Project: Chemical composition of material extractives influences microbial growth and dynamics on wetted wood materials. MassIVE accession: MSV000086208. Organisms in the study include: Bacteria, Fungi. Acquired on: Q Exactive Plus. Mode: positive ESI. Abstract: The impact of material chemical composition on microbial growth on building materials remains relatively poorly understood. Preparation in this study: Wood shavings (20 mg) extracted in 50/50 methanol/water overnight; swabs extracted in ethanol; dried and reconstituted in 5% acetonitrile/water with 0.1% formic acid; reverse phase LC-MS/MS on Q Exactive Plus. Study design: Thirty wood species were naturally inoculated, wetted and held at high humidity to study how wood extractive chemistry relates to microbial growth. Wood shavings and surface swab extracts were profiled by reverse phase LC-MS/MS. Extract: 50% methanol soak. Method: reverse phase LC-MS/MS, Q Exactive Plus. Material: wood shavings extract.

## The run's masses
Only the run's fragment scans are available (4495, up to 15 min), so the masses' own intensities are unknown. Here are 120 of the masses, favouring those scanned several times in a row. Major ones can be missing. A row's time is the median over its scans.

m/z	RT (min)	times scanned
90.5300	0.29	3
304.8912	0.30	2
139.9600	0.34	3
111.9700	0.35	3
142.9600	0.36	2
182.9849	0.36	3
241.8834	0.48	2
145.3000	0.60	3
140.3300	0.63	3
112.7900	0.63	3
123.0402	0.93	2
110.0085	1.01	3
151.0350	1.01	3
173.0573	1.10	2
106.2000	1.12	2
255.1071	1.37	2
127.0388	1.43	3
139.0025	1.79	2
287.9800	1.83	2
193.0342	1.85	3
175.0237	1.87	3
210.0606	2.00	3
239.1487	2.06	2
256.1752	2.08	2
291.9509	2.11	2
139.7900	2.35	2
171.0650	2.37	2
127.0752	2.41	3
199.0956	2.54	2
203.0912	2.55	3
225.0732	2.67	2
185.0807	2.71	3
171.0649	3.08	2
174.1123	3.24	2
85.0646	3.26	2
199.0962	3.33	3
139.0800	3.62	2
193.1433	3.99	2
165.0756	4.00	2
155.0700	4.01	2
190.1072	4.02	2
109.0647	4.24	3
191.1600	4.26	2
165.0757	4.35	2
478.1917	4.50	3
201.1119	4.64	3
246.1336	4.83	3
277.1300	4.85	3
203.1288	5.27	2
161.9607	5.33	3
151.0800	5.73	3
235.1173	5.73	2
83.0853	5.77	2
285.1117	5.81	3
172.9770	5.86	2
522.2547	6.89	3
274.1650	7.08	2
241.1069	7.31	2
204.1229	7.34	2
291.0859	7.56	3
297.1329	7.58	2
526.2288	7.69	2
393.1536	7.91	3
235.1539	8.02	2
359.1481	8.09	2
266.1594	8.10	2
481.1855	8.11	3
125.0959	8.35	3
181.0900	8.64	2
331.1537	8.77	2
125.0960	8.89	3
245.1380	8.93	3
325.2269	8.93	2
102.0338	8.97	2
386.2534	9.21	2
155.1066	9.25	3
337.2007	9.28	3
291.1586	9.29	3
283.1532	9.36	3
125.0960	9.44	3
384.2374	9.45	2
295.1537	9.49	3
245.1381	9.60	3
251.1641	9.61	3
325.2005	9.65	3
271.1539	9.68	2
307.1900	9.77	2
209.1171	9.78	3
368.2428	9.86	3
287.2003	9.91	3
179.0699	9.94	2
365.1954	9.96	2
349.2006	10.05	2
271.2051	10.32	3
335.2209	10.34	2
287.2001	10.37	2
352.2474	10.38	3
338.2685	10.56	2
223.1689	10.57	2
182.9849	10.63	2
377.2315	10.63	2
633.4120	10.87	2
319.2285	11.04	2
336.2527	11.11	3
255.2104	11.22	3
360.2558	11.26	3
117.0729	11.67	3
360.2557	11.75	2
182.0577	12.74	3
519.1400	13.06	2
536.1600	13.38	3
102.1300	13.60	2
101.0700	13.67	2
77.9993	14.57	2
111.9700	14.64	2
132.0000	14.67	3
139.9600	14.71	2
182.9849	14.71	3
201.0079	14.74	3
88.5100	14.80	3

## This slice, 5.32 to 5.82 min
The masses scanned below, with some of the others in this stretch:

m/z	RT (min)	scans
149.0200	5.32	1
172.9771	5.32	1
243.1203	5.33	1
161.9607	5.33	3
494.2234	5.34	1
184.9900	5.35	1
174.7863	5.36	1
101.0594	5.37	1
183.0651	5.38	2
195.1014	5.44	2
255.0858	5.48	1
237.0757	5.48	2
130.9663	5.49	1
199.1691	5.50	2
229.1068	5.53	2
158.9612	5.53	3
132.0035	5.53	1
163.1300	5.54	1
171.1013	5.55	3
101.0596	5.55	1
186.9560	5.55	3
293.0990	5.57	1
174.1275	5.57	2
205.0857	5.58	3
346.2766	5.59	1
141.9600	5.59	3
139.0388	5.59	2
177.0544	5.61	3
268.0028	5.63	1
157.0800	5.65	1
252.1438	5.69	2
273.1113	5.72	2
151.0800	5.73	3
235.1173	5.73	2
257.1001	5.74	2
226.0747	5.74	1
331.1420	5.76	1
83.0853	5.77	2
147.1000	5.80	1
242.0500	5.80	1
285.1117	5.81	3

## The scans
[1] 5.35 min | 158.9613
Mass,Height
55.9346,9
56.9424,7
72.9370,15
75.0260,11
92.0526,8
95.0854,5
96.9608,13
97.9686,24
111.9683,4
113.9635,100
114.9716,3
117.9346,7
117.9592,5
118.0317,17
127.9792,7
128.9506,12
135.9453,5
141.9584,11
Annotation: Reads as salt cluster ion. Confidence 0.80.

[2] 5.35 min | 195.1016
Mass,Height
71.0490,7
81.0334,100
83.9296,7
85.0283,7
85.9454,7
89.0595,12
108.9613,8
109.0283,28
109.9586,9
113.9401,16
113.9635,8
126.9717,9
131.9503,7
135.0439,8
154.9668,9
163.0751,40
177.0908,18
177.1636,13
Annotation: C11H15O3+; most likely C11H14O3 as [M+H]+. No structure assigned. Confidence 0.89.
Fragment ions: 71.0490 C4H7O+ loss of C7H8O2; 81.0334 C5H5O+ loss of C6H10O2; 85.0283 C4H5O2+ loss of C7H10O; 109.0283 C6H5O2+ loss of C5H10O; 135.0439 C8H7O2+ loss of C3H8O; 163.0751 C10H11O2+ loss of CH4O; 177.0908 C11H13O2+ loss of H2O

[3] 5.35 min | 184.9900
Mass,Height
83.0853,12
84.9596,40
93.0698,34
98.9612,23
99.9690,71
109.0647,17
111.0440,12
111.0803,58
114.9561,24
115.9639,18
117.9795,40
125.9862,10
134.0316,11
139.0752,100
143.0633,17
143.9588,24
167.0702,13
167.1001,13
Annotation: Reads as inorganic or metal-containing ion. This scan alone may not settle the call. Confidence 0.78.

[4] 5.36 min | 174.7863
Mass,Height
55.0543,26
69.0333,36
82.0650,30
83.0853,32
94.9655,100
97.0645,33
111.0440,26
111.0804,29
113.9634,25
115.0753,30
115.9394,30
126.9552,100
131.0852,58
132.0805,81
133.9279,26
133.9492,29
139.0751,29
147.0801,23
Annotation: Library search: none. No formula scored well.

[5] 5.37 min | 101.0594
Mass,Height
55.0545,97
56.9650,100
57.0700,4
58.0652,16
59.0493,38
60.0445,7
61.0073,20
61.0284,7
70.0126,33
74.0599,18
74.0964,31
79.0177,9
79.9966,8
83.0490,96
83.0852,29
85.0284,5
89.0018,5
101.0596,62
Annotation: Composition C5H9O2+; not identified further. Possibly formed in the source.

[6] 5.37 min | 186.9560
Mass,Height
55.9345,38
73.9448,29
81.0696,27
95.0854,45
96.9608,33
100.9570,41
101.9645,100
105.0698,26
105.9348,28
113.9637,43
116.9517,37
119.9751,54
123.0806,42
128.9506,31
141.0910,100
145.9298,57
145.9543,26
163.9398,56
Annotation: Reads as inorganic or metal-containing ion. Confidence 0.80.

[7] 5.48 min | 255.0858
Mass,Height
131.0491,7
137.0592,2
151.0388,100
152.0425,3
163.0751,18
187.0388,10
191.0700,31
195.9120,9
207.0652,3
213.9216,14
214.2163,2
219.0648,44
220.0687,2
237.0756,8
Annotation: C12H15O6+; most likely C12H14O6 as [M+H]+. No structure assigned. Confidence 0.99. Class: Organooxygen compounds.
Fragment ions: 131.0491 C9H7O+ loss of C3H8O5; 151.0388 C8H7O3+ loss of C4H8O3; 163.0751 C10H11O2+ loss of C2H4O4; 187.0388 C11H7O3+; 191.0700 C11H11O3+ loss of CH2O2 + H2O; 219.0648 C12H11O4+ loss of 2 H2O; 237.0756 C12H13O5+ loss of H2O

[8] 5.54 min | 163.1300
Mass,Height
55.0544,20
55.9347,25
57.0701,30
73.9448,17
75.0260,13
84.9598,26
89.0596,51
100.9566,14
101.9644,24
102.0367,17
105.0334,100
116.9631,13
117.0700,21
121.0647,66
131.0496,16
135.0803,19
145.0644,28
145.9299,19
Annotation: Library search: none. No formula scored well. Fragments with one fitting formula: 89.0596 C4H9O2+.

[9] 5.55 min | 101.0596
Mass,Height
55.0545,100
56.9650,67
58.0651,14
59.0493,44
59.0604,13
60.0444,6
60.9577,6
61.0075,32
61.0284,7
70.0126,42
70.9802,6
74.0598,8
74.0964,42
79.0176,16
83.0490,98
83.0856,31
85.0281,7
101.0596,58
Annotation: C5H9O2+; most likely C5H8O2 as [M+H]+. No structure assigned.

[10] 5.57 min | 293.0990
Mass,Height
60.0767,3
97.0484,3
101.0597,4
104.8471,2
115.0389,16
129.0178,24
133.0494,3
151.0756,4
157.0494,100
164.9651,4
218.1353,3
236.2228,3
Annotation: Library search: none. Formula candidates: C13H18NaO6+ 0.20. Fragments with one fitting formula: 157.0494 C7H9O4+, 115.0389 C5H7O3+.

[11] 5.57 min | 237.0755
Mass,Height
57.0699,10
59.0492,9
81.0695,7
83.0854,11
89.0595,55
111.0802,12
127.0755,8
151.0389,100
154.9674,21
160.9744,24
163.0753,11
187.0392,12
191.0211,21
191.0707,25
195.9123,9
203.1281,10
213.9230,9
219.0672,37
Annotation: Comes out with scan 7, and together they fit one molecule, C12H14O6, as [M+H]+ there and [M+H-H2O]+ here. So this ion is probably C12H13O5+.
Fragment ions: 57.0699 C4H9+ loss of C8H4O5; 59.0492 C3H7O+ loss of C9H6O4; 81.0695 C6H9+ loss of C6H4O5; 89.0595 C4H9O2+ loss of C8H4O3; 151.0389 C8H7O3+ loss of C4H6O2; 163.0753 C10H11O2+ loss of C2H2O3; 187.0392 C11H7O3+; 191.0707 C11H11O3+ loss of CH2O2

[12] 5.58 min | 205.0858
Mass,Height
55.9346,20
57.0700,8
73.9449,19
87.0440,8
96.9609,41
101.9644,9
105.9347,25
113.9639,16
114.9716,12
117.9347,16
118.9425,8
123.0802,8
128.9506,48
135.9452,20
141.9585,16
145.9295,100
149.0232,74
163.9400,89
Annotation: Best ion formula, uncertain: C12H13O3+. Some main peaks are unassigned, so the spectrum may be mixed.

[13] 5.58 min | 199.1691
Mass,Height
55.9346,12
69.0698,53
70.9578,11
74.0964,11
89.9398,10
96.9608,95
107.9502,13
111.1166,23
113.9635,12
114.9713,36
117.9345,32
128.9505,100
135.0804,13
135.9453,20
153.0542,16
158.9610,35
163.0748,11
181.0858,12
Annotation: C12H23O2+; most likely C12H22O2 as [M+H]+. No structure assigned. Some main peaks are unassigned, so the spectrum may be mixed.

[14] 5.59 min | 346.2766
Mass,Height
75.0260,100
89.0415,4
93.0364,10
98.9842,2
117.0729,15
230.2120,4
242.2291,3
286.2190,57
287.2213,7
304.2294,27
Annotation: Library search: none. Formula candidates: C19H40NO2S+ 0.21. Mass differences fit C3H6 to 304.2294.

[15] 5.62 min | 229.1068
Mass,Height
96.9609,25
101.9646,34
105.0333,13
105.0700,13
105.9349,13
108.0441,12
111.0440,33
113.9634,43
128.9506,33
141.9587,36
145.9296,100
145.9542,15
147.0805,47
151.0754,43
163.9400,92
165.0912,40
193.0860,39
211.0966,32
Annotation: C11H17O5+; most likely C11H16O5 as [M+H]+. No structure assigned. Some main peaks are unassigned, so the spectrum may be mixed.

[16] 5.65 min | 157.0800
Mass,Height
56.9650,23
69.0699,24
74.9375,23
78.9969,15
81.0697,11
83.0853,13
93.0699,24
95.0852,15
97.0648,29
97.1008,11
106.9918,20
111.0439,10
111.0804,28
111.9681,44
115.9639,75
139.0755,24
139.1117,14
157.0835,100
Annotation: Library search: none. No formula scored well. Fragments with one fitting formula: 97.1008 C7H13+, 95.0852 C7H11+, 93.0699 C7H9+, 83.0853 C6H11+, 81.0697 C6H9+, 69.0699 C5H9+.

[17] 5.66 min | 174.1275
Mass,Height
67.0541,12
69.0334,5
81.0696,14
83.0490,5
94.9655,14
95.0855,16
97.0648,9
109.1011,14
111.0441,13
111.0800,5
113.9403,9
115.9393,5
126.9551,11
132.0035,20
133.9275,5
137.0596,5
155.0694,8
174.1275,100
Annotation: Best ion formula, uncertain: C12H16N+. This scan alone may not settle the call.

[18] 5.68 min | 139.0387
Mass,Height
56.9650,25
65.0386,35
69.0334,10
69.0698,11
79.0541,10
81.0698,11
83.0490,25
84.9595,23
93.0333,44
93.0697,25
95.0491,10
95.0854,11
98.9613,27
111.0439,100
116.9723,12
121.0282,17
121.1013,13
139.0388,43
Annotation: Tentatively 3,4-Dihydroxybenzaldehyde, O=Cc1ccc(O)c(O)c1 (C7H6O3, [M+H]+). Confidence 0.59.
Possible structures for C7H6O3 [M+H]+ (probability): 3,4-Dihydroxybenzaldehyde, O=Cc1ccc(O)c(O)c1 (59%); 2,3-Dihydroxybenzaldehyde, O=Cc1cccc(O)c1O (6%); 2,5-Dihydroxybenzaldehyde, O=Cc1cc(O)ccc1O (4%); not listed (31%)
Fragment ions: 65.0386 C5H5+ loss of C2H2O3; 69.0334 C4H5O+ loss of C3H2O2; 83.0490 C5H7O+ loss of C2O2; 93.0333 C6H5O+ loss of CH2O2; 95.0491 C6H7O+ loss of CO2; 111.0439 C6H7O2+ loss of CO; 121.0282 C7H5O2+ loss of H2O; 139.0388 C7H7O3+ precursor

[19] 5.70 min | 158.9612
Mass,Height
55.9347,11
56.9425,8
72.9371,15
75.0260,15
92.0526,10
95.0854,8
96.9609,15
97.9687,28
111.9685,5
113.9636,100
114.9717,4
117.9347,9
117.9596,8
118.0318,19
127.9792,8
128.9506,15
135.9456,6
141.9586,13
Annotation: Reads as inorganic or metal-containing ion. Confidence 0.80.

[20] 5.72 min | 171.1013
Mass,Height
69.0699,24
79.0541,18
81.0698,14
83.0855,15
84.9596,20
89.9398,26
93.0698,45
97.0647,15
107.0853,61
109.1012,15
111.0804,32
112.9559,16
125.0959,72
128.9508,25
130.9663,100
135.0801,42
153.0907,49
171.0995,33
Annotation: C9H15O3+; most likely C9H14O3 as [M+H]+. No structure assigned. Confidence 0.91.
Fragment ions: 69.0699 C5H9+ loss of C4H6O3; 79.0541 C6H7+ loss of C3H8O3; 81.0698 C6H9+ loss of C3H6O3; 83.0855 C6H11+ loss of C3H4O3; 93.0698 C7H9+ loss of C2H6O3; 97.0647 C6H9O+ loss of C3H6O2; 107.0853 C8H11+ loss of CH2O2 + H2O; 109.1012 C8H13+ loss of CH2O3; 111.0804 C7H11O+ loss of C2H4O2; 125.0959 C8H13O+ loss of CH2O2; 135.0801 C9H11O+ loss of 2 H2O; 153.0907 C9H13O2+ loss of H2O; 171.0995 C9H15O3+ precursor

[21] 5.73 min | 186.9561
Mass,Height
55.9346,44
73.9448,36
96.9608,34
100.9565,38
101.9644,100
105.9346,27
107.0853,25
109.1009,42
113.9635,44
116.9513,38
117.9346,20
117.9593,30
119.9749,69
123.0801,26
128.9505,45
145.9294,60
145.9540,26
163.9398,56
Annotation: Reads as inorganic or metal-containing ion. Confidence 0.80.

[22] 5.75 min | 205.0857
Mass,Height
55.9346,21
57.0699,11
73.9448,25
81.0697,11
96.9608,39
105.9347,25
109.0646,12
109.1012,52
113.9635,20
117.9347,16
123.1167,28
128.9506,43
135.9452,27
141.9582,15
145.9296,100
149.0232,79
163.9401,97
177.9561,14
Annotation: Best ion formula, uncertain: C12H13O3+. Some main peaks are unassigned, so the spectrum may be mixed.

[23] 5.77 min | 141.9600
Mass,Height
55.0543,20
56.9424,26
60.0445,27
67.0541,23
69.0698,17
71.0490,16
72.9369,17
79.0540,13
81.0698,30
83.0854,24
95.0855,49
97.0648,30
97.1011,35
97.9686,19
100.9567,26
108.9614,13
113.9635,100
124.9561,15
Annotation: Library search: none. No formula scored well.

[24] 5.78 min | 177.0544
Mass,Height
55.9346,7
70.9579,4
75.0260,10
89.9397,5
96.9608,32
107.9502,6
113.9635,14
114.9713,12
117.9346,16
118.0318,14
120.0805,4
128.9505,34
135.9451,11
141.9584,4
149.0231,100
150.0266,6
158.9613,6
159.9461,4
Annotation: [M+H-H2O]+ of C10H10O4; probably Monoethyl phthalate, CCOC(=O)c1ccccc1C(=O)O or a near isomer. Some main peaks are unassigned, so the spectrum may be mixed.

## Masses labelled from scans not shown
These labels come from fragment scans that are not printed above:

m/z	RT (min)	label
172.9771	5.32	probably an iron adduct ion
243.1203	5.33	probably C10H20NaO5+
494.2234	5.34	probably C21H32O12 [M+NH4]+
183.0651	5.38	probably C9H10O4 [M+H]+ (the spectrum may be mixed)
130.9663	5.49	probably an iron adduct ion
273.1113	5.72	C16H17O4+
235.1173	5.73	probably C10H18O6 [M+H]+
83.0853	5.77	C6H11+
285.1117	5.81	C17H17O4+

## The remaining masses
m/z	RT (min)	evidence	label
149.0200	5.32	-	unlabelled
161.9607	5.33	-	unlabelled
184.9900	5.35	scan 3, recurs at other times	probably an inorganic or metal-containing ion (perhaps background, or a peak's tail)
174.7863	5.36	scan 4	unlabelled
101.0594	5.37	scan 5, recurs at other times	probably C5H9O2+ (perhaps background, or a peak's tail)
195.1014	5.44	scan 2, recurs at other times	probably C11H14O3 [M+H]+ (perhaps background, or a peak's tail)
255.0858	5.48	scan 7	probably C12H14O6 [M+H]+
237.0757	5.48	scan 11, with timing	probably [M+H-H2O]+ of the molecule that gives 255.0858 (C12H14O6)
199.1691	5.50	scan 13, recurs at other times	probably C12H22O2 [M+H]+ (the spectrum may be mixed) (perhaps background, or a peak's tail)
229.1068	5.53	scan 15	probably C11H16O5 [M+H]+ (the spectrum may be mixed)
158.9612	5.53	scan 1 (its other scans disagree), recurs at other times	probably a salt cluster ion (perhaps background, or a peak's tail)
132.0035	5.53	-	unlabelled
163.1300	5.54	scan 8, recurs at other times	unlabelled (perhaps background, or a peak's tail)
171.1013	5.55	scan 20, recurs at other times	probably C9H14O3 [M+H]+ (perhaps background, or a peak's tail)
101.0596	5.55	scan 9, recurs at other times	probably C5H8O2 [M+H]+ (perhaps background, or a peak's tail)
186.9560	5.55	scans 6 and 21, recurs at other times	probably an inorganic or metal-containing ion (perhaps background, or a peak's tail)
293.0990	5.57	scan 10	unlabelled
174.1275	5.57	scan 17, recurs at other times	tentatively C12H16N+ (perhaps background, or a peak's tail)
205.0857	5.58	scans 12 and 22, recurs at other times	tentatively C12H13O3+ (the spectrum may be mixed) (perhaps background, or a peak's tail)
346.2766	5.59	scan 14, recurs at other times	unlabelled (perhaps background, or a peak's tail)
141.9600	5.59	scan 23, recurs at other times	unlabelled (perhaps background, or a peak's tail)
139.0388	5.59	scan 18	tentatively 3,4-Dihydroxybenzaldehyde, C7H6O3 [M+H]+
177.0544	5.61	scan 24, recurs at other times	likely Monoethyl phthalate or an isomer, C10H10O4 [M+H-H2O]+ (the spectrum may be mixed), usually a lab contaminant (perhaps background, or a peak's tail)
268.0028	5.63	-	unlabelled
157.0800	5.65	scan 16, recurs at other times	unlabelled (perhaps background, or a peak's tail)
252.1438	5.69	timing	probably [M+NH4]+ of the molecule that gives 235.1173 (C10H18O6)
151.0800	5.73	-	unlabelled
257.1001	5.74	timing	probably [M+Na]+ of the molecule that gives 235.1173 (C10H18O6)
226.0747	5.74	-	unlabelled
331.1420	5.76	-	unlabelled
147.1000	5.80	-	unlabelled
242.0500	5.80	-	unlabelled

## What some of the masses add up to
- At 5.48 min, 2 masses probably come from one molecule, C12H14O6: 255.0858 [M+H]+ and 237.0757 [M+H-H2O]+.
- At 5.73 min, 3 masses probably come from one molecule, C10H18O6: 235.1173 [M+H]+, 257.1001 [M+Na]+ and 252.1438 [M+NH4]+.